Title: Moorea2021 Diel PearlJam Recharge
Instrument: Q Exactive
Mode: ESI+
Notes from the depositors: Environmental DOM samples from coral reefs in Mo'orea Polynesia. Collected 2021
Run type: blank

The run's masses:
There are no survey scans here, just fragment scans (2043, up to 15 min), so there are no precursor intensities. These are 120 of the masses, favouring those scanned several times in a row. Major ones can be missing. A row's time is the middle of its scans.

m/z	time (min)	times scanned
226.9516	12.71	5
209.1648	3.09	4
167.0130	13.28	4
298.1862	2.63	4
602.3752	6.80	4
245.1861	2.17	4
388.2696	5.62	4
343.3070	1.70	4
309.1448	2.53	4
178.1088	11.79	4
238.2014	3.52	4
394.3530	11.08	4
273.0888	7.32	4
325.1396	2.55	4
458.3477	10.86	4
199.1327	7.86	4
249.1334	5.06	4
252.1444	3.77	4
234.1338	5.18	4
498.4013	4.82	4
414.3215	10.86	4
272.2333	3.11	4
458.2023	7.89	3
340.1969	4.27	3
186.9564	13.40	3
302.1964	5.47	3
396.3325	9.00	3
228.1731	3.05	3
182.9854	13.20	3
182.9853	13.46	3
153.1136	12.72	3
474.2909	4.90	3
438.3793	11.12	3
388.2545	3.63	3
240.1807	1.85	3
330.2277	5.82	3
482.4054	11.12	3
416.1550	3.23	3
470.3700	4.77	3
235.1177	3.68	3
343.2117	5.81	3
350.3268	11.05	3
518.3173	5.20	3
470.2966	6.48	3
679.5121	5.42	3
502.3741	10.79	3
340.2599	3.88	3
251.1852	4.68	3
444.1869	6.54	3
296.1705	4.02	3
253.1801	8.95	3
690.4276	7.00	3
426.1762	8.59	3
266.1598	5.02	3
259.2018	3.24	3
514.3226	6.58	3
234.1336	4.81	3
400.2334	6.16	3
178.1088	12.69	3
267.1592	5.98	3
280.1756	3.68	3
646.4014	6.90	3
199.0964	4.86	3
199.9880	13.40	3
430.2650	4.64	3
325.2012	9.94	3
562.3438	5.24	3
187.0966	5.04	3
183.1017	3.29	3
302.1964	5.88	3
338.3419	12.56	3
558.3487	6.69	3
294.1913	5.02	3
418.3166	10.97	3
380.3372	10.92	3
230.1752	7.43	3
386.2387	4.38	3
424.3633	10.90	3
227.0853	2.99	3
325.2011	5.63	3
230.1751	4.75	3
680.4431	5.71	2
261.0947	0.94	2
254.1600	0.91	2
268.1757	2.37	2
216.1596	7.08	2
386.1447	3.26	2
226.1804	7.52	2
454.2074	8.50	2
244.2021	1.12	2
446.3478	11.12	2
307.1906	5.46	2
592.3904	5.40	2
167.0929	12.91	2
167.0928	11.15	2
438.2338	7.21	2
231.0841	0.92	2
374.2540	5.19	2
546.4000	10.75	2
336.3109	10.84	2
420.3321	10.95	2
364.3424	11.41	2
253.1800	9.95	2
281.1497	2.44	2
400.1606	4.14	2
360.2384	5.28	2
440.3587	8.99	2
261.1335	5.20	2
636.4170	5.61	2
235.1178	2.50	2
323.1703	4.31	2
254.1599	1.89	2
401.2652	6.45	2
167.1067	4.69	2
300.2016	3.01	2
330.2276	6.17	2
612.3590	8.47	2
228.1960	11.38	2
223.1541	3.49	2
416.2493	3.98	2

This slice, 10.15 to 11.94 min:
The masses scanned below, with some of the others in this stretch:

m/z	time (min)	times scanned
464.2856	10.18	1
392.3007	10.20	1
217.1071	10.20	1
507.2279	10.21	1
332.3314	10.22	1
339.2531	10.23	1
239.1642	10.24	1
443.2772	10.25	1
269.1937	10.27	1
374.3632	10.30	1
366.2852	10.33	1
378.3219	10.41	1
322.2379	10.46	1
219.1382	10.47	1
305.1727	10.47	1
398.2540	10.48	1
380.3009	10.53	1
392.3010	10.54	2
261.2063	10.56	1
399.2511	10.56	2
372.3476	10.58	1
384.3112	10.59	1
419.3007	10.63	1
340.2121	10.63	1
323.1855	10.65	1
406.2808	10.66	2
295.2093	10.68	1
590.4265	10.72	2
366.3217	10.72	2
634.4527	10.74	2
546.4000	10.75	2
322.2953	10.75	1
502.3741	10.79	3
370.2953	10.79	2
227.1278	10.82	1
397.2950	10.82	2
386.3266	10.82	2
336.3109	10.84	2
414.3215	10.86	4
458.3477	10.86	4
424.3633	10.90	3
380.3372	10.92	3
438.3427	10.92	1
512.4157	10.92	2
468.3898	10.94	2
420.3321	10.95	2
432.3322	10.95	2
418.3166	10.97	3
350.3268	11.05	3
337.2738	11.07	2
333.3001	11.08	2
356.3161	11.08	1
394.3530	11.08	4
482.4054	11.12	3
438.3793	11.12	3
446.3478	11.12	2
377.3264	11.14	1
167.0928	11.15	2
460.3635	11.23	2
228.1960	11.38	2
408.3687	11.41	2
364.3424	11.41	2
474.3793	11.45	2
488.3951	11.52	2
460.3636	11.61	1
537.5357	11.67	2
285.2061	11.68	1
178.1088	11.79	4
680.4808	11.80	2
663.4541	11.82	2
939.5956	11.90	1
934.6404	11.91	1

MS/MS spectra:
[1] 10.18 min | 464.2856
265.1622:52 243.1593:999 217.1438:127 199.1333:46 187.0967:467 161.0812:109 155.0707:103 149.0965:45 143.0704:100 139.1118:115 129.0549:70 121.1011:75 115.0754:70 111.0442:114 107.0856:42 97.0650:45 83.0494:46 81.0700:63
Ion C22H42NO9+, likely [M+NH4]+ of C22H38O9; structure open.
Peak assignments: 81.0700: C6H9+; 83.0494: C5H7O+; 97.0650: C6H9O+; 107.0856: C8H11+; 111.0442: C6H7O2+; 115.0754: C6H11O2+; 121.1011: C9H13+; 129.0549: C6H9O3+; 139.1118: C9H15O+; 143.0704: C7H11O3+; 149.0965: C10H13O+; 155.0707: C8H11O3+; 161.0812: C7H13O4+; 187.0967: C9H15O4+; 199.1333: C11H19O3+; 217.1438: C11H21O4+; 243.1593: C13H23O4+

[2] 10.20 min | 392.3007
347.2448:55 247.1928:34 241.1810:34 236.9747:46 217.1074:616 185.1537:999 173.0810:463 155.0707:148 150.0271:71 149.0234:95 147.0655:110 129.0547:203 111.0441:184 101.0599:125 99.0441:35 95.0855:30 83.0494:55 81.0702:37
Ion formula probably C20H42NO6+. A better scan would help confirm this.
Peak assignments: 83.0494: C5H7O+; 101.0599: C5H9O2+; 111.0441: C6H7O2+; 129.0547: C6H9O3+; 147.0655: C6H11O4+; 155.0707: C8H11O3+; 173.0810: C8H13O4+; 185.1537: C11H21O2+

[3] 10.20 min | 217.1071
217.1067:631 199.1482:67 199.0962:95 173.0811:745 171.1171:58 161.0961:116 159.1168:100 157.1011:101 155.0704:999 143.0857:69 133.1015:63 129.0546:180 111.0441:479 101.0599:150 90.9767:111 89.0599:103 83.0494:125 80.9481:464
Ion C10H17O5+, likely [M+H]+ of C10H16O5; structure open.
Peak assignments: 83.0494: C5H7O+; 89.0599: C4H9O2+; 101.0599: C5H9O2+; 111.0441: C6H7O2+; 129.0546: C6H9O3+ (C4H8O2 lost); 155.0704: C8H11O3+ (C2H6O2 lost); 173.0811: C8H13O4+ (C2H4O lost); 199.0962: C10H15O4+ (H2O lost); 217.1067: C10H17O5+ precursor
Structure candidates, most likely first: Lactone G (AA-DEG), O=C1CCCCC(=O)OCCOCCO1 as [M+H]+ (0.29); bis(2-hydroxyethyl) hexanedioate, O=C(CCCCC(=O)OCCO)OCCO as [M+H-H2O]+ (0.05); not listed (0.66)

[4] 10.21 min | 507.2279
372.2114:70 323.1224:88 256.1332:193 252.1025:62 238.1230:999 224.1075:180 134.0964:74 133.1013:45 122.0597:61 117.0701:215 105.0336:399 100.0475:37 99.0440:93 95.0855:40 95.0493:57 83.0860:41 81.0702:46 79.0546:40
Ion C32H31N2O4+, likely [M+H]+ of C32H30N2O4; structure open. Class: Carboxylic acids and derivatives.
Peak assignments: 79.0546: C6H7+; 81.0702: C6H9+; 83.0860: C6H11+; 95.0493: C6H7O+; 95.0855: C7H11+; 99.0440: C5H7O2+; 105.0336: C7H5O+; 117.0701: C9H9+; 122.0597: C7H8NO+; 133.1013: C10H13+; 134.0964: C9H12N+; 224.1075: C15H14NO+; 238.1230: C16H16NO+; 252.1025: C16H14NO2+; 256.1332: C16H18NO2+
Structure candidates for C32H30N2O4 [M+H]+, most likely first: Asperphenamate, O=C(NC(COC(=O)C(Cc1ccccc1)NC(=O)c1ccccc1)Cc1ccccc1)c1ccccc1 (0.16); not listed (0.84)

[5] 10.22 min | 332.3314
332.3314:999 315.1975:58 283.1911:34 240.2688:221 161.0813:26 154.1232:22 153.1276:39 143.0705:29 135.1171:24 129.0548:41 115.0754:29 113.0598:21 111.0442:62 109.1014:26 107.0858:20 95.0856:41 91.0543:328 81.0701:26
Ion formula C23H42N+; adduct and structure open. Class: Benzene and substituted derivatives.
Peak assignments: 81.0701: C6H9+; 91.0543: C7H7+; 95.0856: C7H11+; 107.0858: C8H11+; 109.1014: C8H13+; 135.1171: C10H15+; 240.2688: C16H34N+ (C7H8 lost); 332.3314: C23H42N+ precursor

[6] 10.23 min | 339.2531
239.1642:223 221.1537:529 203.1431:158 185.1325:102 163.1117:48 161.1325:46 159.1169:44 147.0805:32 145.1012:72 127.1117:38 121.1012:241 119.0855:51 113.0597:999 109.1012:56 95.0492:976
Ion C20H35O4+, likely [M+H]+ of C20H34O4; structure open.
Peak assignments: 95.0492: C6H7O+; 109.1012: C8H13+; 113.0597: C6H9O2+; 119.0855: C9H11+; 121.1012: C9H13+; 145.1012: C11H13+; 159.1169: C12H15+; 161.1325: C12H17+; 163.1117: C11H15O+; 185.1325: C14H17+; 221.1537: C14H21O2+; 239.1642: C14H23O3+

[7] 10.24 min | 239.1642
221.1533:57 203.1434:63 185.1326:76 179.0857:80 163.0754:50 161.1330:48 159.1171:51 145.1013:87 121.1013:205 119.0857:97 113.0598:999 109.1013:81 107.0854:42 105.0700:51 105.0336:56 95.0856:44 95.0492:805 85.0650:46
Level 3: related to the [M+H]+ ion of 7-methylidene-10-oxo-4-propan-2-ylundec-5-enoic acid, C=C(C=CC(CCC(=O)O)C(C)C)CCC(C)=O, with -CH2 (-14.0157 Da). Ion C14H23O3+, neutral C14H22O3. Treat the relationship as a lead only.
Peak assignments: 85.0650: C5H9O+; 95.0492: C6H7O+; 95.0856: C7H11+; 105.0700: C8H9+; 107.0854: C8H11+; 109.1013: C8H13+; 113.0598: C6H9O2+; 119.0857: C9H11+; 121.1013: C9H13+; 145.1013: C11H13+; 159.1171: C12H15+; 161.1330: C12H17+ (C2H6O3 lost); 185.1326: C14H17+ (3 H2O lost); 203.1434: C14H19O+ (2 H2O lost); 221.1533: C14H21O2+ (H2O lost)

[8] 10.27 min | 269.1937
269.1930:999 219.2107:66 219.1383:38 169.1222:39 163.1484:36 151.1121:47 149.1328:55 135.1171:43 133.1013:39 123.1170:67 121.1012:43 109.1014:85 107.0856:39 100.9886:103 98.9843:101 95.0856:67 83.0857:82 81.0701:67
By mass alone: 163.1484 C12H19+, 151.1121 C10H15O+, 149.1328 C11H17+, 135.1171 C10H15+, 123.1170 C9H15+, 121.1012 C9H13+, 109.1014 C8H13+, 107.0856 C8H11+, 95.0856 C7H11+, 83.0857 C6H11+, 81.0701 C6H9+. No confident formula. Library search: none.

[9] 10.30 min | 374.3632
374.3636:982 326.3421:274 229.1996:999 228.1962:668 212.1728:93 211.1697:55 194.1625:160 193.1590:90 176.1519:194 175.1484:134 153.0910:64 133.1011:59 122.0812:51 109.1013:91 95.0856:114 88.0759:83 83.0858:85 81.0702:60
Ion formula probably C22H48NO3+. Another ion of the same compound would help confirm this. Much of the strong signal is not assigned to this ion.

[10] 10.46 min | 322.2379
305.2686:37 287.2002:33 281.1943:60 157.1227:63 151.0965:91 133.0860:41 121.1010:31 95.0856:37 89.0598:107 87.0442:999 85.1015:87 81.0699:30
Ion C19H32NO3+, likely [M+NH4]+ of C19H28O3; structure open.
Peak assignments: 85.1015: C6H13+; 87.0442: C4H7O2+; 157.1227: C9H17O2+

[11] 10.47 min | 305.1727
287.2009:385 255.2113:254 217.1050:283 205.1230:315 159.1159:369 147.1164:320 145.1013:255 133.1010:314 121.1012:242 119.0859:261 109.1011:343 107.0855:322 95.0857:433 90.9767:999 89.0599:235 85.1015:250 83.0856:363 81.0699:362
Ion C16H26NaO4+, likely [M+Na]+ of C16H26O4; structure open. Another ion of the same compound would help confirm this.
Peak assignments: 81.0699: C6H9+; 83.0856: C6H11+; 85.1015: C6H13+; 95.0857: C7H11+; 107.0855: C8H11+; 109.1011: C8H13+; 119.0859: C9H11+; 121.1012: C9H13+; 133.1010: C10H13+; 145.1013: C11H13+; 147.1164: C11H15+; 205.1230: C13H17O2+

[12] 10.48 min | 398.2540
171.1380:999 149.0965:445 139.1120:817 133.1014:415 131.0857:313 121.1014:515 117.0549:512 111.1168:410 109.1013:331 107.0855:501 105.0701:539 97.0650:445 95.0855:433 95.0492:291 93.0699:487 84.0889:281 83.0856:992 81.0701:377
Ion formula probably C21H36NO6+.
Peak assignments: 81.0701: C6H9+; 83.0856: C6H11+; 93.0699: C7H9+; 95.0492: C6H7O+; 95.0855: C7H11+; 97.0650: C6H9O+; 105.0701: C8H9+; 107.0855: C8H11+; 109.1013: C8H13+; 111.1168: C8H15+; 117.0549: C5H9O3+; 121.1014: C9H13+; 131.0857: C10H11+; 133.1014: C10H13+; 139.1120: C9H15O+; 149.0965: C10H13O+; 171.1380: C10H19O2+
Structure candidates for C21H32O6 [M+NH4]+, most likely first: Rustmicin, C=C1C=C(C)C(CC)OC(=O)C(C)C(=O)C(O)(CO)CC(OC)=CC(C)C1 (0.19); not listed (0.81)

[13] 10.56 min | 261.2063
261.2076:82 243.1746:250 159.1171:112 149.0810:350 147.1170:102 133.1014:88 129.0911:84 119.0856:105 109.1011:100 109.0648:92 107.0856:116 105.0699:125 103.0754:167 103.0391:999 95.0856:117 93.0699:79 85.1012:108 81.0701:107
Ion formula probably C14H29O4+.
Peak assignments: 81.0701: C6H9+; 85.1012: C6H13+; 93.0699: C7H9+; 95.0856: C7H11+; 103.0391: C4H7O3+; 103.0754: C5H11O2+; 105.0699: C8H9+; 107.0856: C8H11+; 109.0648: C7H9O+; 109.1011: C8H13+; 119.0856: C9H11+; 129.0911: C7H13O2+; 133.1014: C10H13+; 147.1170: C11H15+; 149.0810: C6H13O4+; 159.1171: C12H15+; 261.2076: C14H29O4+ precursor
Structure candidates for C14H28O4 [M+H]+, most likely first: 3,11-dihydroxy-6,8-dimethyldodecanoic acid, CC(O)CCC(C)CC(C)CCC(O)CC(=O)O (0.04); Ipurolic acid, CCCC(O)CCCCCCCC(O)CC(=O)O (0.03); 2-ethoxy-4-octan-2-yloxybutanoic acid, CCCCCCC(C)OCCC(OCC)C(=O)O (0.03); not listed (0.90)

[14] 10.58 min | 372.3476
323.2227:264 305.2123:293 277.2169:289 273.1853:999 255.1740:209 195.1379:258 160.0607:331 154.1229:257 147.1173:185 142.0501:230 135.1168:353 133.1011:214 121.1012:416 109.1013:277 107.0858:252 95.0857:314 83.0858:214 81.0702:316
Ion formula C22H46NO3+; adduct and structure open. A better scan would help confirm this.
Peak assignments: 81.0702: C6H9+; 83.0858: C6H11+; 95.0857: C7H11+; 107.0858: C8H11+; 109.1013: C8H13+; 121.1012: C9H13+; 133.1011: C10H13+; 135.1168: C10H15+; 147.1173: C11H15+; 154.1229: C9H16NO+; 195.1379: C12H19O2+

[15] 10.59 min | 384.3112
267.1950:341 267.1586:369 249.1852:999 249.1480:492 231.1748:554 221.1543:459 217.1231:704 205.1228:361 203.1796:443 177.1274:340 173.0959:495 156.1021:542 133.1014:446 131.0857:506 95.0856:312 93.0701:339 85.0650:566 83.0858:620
Ion formula probably C22H42NO4+. A better scan would help confirm this.
Peak assignments: 83.0858: C6H11+; 85.0650: C5H9O+; 93.0701: C7H9+; 95.0856: C7H11+; 131.0857: C10H11+; 133.1014: C10H13+; 156.1021: C8H14NO2+; 173.0959: C12H13O+; 177.1274: C12H17O+; 203.1796: C15H23+; 205.1228: C13H17O2+; 267.1950: C16H27O3+

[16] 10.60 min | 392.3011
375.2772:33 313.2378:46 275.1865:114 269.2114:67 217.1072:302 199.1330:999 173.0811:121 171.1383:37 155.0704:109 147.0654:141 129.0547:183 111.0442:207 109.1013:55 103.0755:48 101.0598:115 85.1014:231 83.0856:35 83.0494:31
Ion C20H42NO6+, likely [M+NH4]+ of C20H38O6; structure open.
Peak assignments: 85.1014: C6H13+; 101.0598: C5H9O2+; 103.0755: C5H11O2+; 109.1013: C8H13+; 111.0442: C6H7O2+; 129.0547: C6H9O3+; 147.0654: C6H11O4+; 155.0704: C8H11O3+; 173.0811: C8H13O4+; 199.1330: C11H19O3+; 275.1865: C14H27O5+; 313.2378: C18H33O4+

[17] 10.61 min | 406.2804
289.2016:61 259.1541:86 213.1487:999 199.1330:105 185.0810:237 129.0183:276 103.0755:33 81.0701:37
[M+NH4]+ of C20H36O7; a weak lead is CCCCCCOC(=O)C(O)(CC(=O)OCCCC)CC(=O)OCCCC or something close to it. Class: Carboxylic acids and derivatives.
Peak assignments: 129.0183: C5H5O4+; 185.0810: C9H13O4+; 199.1330: C11H19O3+; 213.1487: C12H21O3+; 259.1541: C13H23O5+; 289.2016: C15H29O5+
Structure candidates for C20H36O7 [M+NH4]+, most likely first: CCCCCCOC(=O)C(O)(CC(=O)OCCCC)CC(=O)OCCCC (0.18); CCCCCCOC(=O)CC(O)(CC(=O)OCCCC)C(=O)OCCCC (in silico) (0.04); not listed (0.78)

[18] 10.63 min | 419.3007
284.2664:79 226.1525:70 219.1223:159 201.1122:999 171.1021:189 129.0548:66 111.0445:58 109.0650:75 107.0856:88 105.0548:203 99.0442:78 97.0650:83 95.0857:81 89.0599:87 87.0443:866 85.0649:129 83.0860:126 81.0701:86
Tentative formulas, best first: C22H43O7+ 0.83. Top candidate: [M+H]+ of C22H42O7. Assuming C22H43O7+: fragment formulas: 219.1223 C10H19O5+, 201.1122 C10H17O4+, 171.1021 C9H15O3+, 129.0548 C6H9O3+, 111.0445 C6H7O2+, 109.0650 C7H9O+, 107.0856 C8H11+, 105.0548 C4H9O3+, 99.0442 C5H7O2+, 97.0650 C6H9O+, 95.0857 C7H11+, 89.0599 C4H9O2+, 87.0443 C4H7O2+, 85.0649 C5H9O+, 83.0860 C6H11+, 81.0701 C6H9+. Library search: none.

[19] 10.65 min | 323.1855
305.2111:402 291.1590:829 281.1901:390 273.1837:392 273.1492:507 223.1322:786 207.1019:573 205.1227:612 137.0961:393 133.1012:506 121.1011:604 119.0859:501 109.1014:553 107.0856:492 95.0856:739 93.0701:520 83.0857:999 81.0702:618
Ion C18H27O5+, likely [M+H]+ of C18H26O5; structure open.
Peak assignments: 81.0702: C6H9+; 83.0857: C6H11+; 93.0701: C7H9+; 95.0856: C7H11+; 107.0856: C8H11+; 109.1014: C8H13+; 119.0859: C9H11+; 121.1011: C9H13+; 133.1012: C10H13+; 137.0961: C9H13O+; 205.1227: C13H17O2+; 207.1019: C12H15O3+; 223.1322: C13H19O3+; 273.1492: C17H21O3+; 291.1590: C17H23O4+ (CH4O lost)

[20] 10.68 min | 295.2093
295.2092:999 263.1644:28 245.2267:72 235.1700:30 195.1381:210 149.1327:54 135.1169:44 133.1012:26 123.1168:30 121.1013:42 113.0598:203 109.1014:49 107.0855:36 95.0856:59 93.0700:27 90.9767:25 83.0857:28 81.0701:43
By mass alone: 149.1327 C11H17+, 135.1169 C10H15+, 133.1012 C10H13+, 123.1168 C9H15+, 121.1013 C9H13+, 109.1014 C8H13+, 107.0855 C8H11+, 95.0856 C7H11+, 93.0700 C7H9+, 83.0857 C6H11+, 81.0701 C6H9+. No confident formula. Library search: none.

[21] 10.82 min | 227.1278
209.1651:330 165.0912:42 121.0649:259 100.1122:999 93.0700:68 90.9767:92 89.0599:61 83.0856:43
Ion formula probably C12H19O4+. Much of the strong signal is not assigned to this ion.

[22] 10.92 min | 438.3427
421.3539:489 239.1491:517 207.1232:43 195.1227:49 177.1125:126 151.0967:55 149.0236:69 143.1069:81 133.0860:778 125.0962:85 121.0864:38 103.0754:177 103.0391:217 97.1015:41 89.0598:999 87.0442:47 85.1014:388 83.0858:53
Ion formula probably C22H48NO7+.
Peak assignments: 83.0858: C6H11+; 85.1014: C6H13+; 87.0442: C4H7O2+; 89.0598: C4H9O2+; 97.1015: C7H13+; 103.0391: C4H7O3+; 103.0754: C5H11O2+; 125.0962: C8H13O+; 133.0860: C6H13O3+; 143.1069: C8H15O2+; 151.0967: C6H15O4+; 177.1125: C8H17O4+; 195.1227: C8H19O5+; 207.1232: C9H19O5+; 239.1491: C10H23O6+

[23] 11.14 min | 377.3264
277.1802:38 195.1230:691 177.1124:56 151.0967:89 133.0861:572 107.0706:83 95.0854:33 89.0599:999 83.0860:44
[M+H]+ of C21H44O5; a weak lead is 2-[2-[2-(2-tridecoxyethoxy)ethoxy]ethoxy]ethanol, CCCCCCCCCCCCCOCCOCCOCCOCCO or something close to it. Class: Organooxygen compounds.
Peak assignments: 83.0860: C6H11+; 107.0706: C4H11O3+; 151.0967: C6H15O4+; 195.1230: C8H19O5+

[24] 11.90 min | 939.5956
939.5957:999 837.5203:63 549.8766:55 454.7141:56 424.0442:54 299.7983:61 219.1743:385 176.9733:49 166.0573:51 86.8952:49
Ion formula probably C56H84NaO10+. Another ion of the same compound would help confirm this.

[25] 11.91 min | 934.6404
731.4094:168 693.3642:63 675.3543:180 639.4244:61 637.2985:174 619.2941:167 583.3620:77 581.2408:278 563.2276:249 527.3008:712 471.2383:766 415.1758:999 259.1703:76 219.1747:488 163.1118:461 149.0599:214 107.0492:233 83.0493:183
Likely CC(C)(C)c1cc(CCC(=O)OCC(CO)(COC(=O)CCc2cc(C(C)(C)C)c(O)c(C(C)(C)C)c2)COC(=O)CCc2cc(C(C)(C)C)c(O)c(C(C)(C)C)c2)cc(C(C)(C)C)c1O (C56H84O10, [M+NH4]+).
Peak assignments: 83.0493: C5H7O+; 107.0492: C7H7O+ hydroxybenzyl; 149.0599: C9H9O2+; 163.1118: C11H15O+; 219.1747: C15H23O+ (*Cc1cc(C(C)(C)C)c(O)c(C(C)(C)C)c1); 259.1703: C17H23O2+; 415.1758: C23H27O7+; 471.2383: C27H35O7+; 527.3008: C31H43O7+; 583.3620: C35H51O7+; 639.4244: C39H59O7+; 693.3642: C40H53O10+
Structure candidates for C56H84O10 [M+NH4]+, most likely first: CC(C)(C)c1cc(CCC(=O)OCC(CO)(COC(=O)CCc2cc(C(C)(C)C)c(O)c(C(C)(C)C)c2)COC(=O)CCc2cc(C(C)(C)C)c(O)c(C(C)(C)C)c2)cc(C(C)(C)C)c1O (0.74); not listed (0.26)

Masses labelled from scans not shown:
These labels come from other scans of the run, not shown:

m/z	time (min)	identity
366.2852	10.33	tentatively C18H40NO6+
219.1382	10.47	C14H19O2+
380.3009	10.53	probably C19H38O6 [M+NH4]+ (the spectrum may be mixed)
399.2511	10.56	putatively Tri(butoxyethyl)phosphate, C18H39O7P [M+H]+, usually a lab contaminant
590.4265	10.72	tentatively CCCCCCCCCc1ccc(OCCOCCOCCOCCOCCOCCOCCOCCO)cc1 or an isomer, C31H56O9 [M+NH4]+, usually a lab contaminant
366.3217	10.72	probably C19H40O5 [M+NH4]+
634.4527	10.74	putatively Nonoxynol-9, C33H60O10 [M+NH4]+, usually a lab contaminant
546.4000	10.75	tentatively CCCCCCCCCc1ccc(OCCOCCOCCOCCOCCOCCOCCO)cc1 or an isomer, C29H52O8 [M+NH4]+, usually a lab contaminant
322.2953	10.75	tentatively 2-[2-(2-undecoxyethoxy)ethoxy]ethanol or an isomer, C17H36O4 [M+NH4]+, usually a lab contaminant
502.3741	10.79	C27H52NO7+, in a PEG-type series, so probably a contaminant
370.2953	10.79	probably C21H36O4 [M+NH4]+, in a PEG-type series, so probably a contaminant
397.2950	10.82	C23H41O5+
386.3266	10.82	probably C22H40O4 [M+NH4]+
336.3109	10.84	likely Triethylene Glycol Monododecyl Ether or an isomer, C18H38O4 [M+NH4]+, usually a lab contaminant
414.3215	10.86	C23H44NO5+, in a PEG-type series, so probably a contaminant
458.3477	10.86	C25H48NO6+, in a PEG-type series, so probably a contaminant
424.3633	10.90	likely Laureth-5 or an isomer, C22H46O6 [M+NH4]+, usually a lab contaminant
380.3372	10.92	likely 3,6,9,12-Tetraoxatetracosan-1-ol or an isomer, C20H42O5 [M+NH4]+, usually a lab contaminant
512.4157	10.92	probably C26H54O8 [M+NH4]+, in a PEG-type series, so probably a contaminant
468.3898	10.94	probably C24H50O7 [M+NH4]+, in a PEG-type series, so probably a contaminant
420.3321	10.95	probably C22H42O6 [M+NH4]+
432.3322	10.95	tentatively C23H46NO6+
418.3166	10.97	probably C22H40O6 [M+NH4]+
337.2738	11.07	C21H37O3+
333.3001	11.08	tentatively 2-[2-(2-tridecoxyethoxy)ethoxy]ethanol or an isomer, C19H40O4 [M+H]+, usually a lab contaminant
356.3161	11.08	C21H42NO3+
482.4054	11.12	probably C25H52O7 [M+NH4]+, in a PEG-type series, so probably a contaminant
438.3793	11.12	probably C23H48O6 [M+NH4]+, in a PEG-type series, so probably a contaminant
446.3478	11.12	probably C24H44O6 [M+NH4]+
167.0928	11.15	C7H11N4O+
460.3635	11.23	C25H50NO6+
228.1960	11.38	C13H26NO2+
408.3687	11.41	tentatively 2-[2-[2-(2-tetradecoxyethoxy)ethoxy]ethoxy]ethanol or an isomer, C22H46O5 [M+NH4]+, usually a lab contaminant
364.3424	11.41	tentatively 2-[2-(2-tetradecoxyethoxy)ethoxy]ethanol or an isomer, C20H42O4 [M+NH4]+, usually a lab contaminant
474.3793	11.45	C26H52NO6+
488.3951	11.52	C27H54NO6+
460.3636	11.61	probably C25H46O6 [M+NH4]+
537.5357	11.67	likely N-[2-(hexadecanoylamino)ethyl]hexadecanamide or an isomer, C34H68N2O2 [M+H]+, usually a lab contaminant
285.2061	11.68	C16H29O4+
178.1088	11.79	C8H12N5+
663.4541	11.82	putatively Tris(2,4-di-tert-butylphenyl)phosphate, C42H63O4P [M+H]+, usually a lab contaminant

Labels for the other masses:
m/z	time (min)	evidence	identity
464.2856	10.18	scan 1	probably C22H38O9 [M+NH4]+
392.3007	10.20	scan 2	tentatively C20H42NO6+
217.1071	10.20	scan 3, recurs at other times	probably C10H16O5 [M+H]+ (perhaps background, or a peak's tail)
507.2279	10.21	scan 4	probably C32H30N2O4 [M+H]+
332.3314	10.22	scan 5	C23H42N+
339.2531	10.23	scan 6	probably C20H34O4 [M+H]+
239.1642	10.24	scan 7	probably C14H22O3 [M+H]+
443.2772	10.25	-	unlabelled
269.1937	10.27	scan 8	unlabelled
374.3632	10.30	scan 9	tentatively C22H48NO3+ (the spectrum may be mixed)
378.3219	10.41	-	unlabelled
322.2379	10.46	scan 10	probably C19H28O3 [M+NH4]+
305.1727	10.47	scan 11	probably C16H26O4 [M+Na]+
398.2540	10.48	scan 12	tentatively C21H36NO6+
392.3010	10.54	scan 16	probably C20H38O6 [M+NH4]+
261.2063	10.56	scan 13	tentatively C14H29O4+
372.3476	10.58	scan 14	probably C22H46NO3+
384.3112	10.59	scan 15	tentatively C22H42NO4+
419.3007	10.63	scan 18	unlabelled
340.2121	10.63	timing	probably [M+NH4]+ of the molecule that gives 323.1855 (C18H26O5)
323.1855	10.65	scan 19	probably C18H26O5 [M+H]+
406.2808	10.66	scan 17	tentatively CCCCCCOC(=O)C(O)(CC(=O)OCCCC)CC(=O)OCCCC or an isomer, C20H36O7 [M+NH4]+, usually a lab contaminant
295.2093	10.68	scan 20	unlabelled
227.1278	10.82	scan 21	tentatively C12H19O4+ (the spectrum may be mixed)
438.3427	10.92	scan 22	tentatively C22H48NO7+
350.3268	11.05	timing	probably [M+NH4]+ of the molecule that gives 333.3001 (tentatively 2-[2-(2-tridecoxyethoxy)ethoxy]ethanol or an isomer), usually a lab contaminant
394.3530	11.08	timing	probably [M+NH4]+ of the molecule that gives 377.3264 (C21H44O5), usually a lab contaminant
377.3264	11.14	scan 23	tentatively 2-[2-[2-(2-tridecoxyethoxy)ethoxy]ethoxy]ethanol or an isomer, C21H44O5 [M+H]+, usually a lab contaminant
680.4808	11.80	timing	probably [M+NH4]+ of the molecule that gives 663.4541 (putatively Tris(2,4-di-tert-butylphenyl)phosphate), usually a lab contaminant
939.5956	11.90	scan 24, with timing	probably [M+Na]+ of the molecule that gives 934.6404 (C56H84O10), usually a lab contaminant
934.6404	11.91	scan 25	likely CC(C)(C)c1cc(CCC(=O)OCC(CO)(COC(=O)CCc2cc(C(C)(C)C)c(O)c(C(C)(C)C)c2)COC(=O)CCc2cc(C(C)(C)C)c(O)c(C(C)(C)C)c2)cc(C(C)(C)C)c1O, C56H84O10 [M+NH4]+, usually a lab contaminant

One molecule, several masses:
- At 10.65 min, 2 masses probably come from one molecule, C18H26O5: 323.1855 [M+H]+ and 340.2121 [M+NH4]+.
- At 11.08 min, 2 masses probably come from one molecule, tentatively 2-[2-(2-tridecoxyethoxy)ethoxy]ethanol or an isomer (C19H40O4), usually a lab contaminant: 333.3001 [M+H]+ and 350.3268 [M+NH4]+.
- At 11.14 min, 2 masses probably come from one molecule, tentatively 2-[2-[2-(2-tridecoxyethoxy)ethoxy]ethoxy]ethanol or an isomer (C21H44O5), usually a lab contaminant: 377.3264 [M+H]+ and 394.3530 [M+NH4]+.
- At 11.82 min, 2 masses probably come from one molecule, putatively Tris(2,4-di-tert-butylphenyl)phosphate (C42H63O4P), usually a lab contaminant: 663.4541 [M+H]+ and 680.4808 [M+NH4]+.
- At 11.91 min, 2 masses probably come from one molecule, likely CC(C)(C)c1cc(CCC(=O)OCC(CO)(COC(=O)CCc2cc(C(C)(C)C)c(O)c(C(C)(C)C)c2)COC(=O)CCc2cc(C(C)(C)C)c(O)c(C(C)(C)C)c2)cc(C(C)(C)C)c1O (C56H84O10), usually a lab contaminant: 934.6404 [M+NH4]+ and 939.5956 [M+Na]+.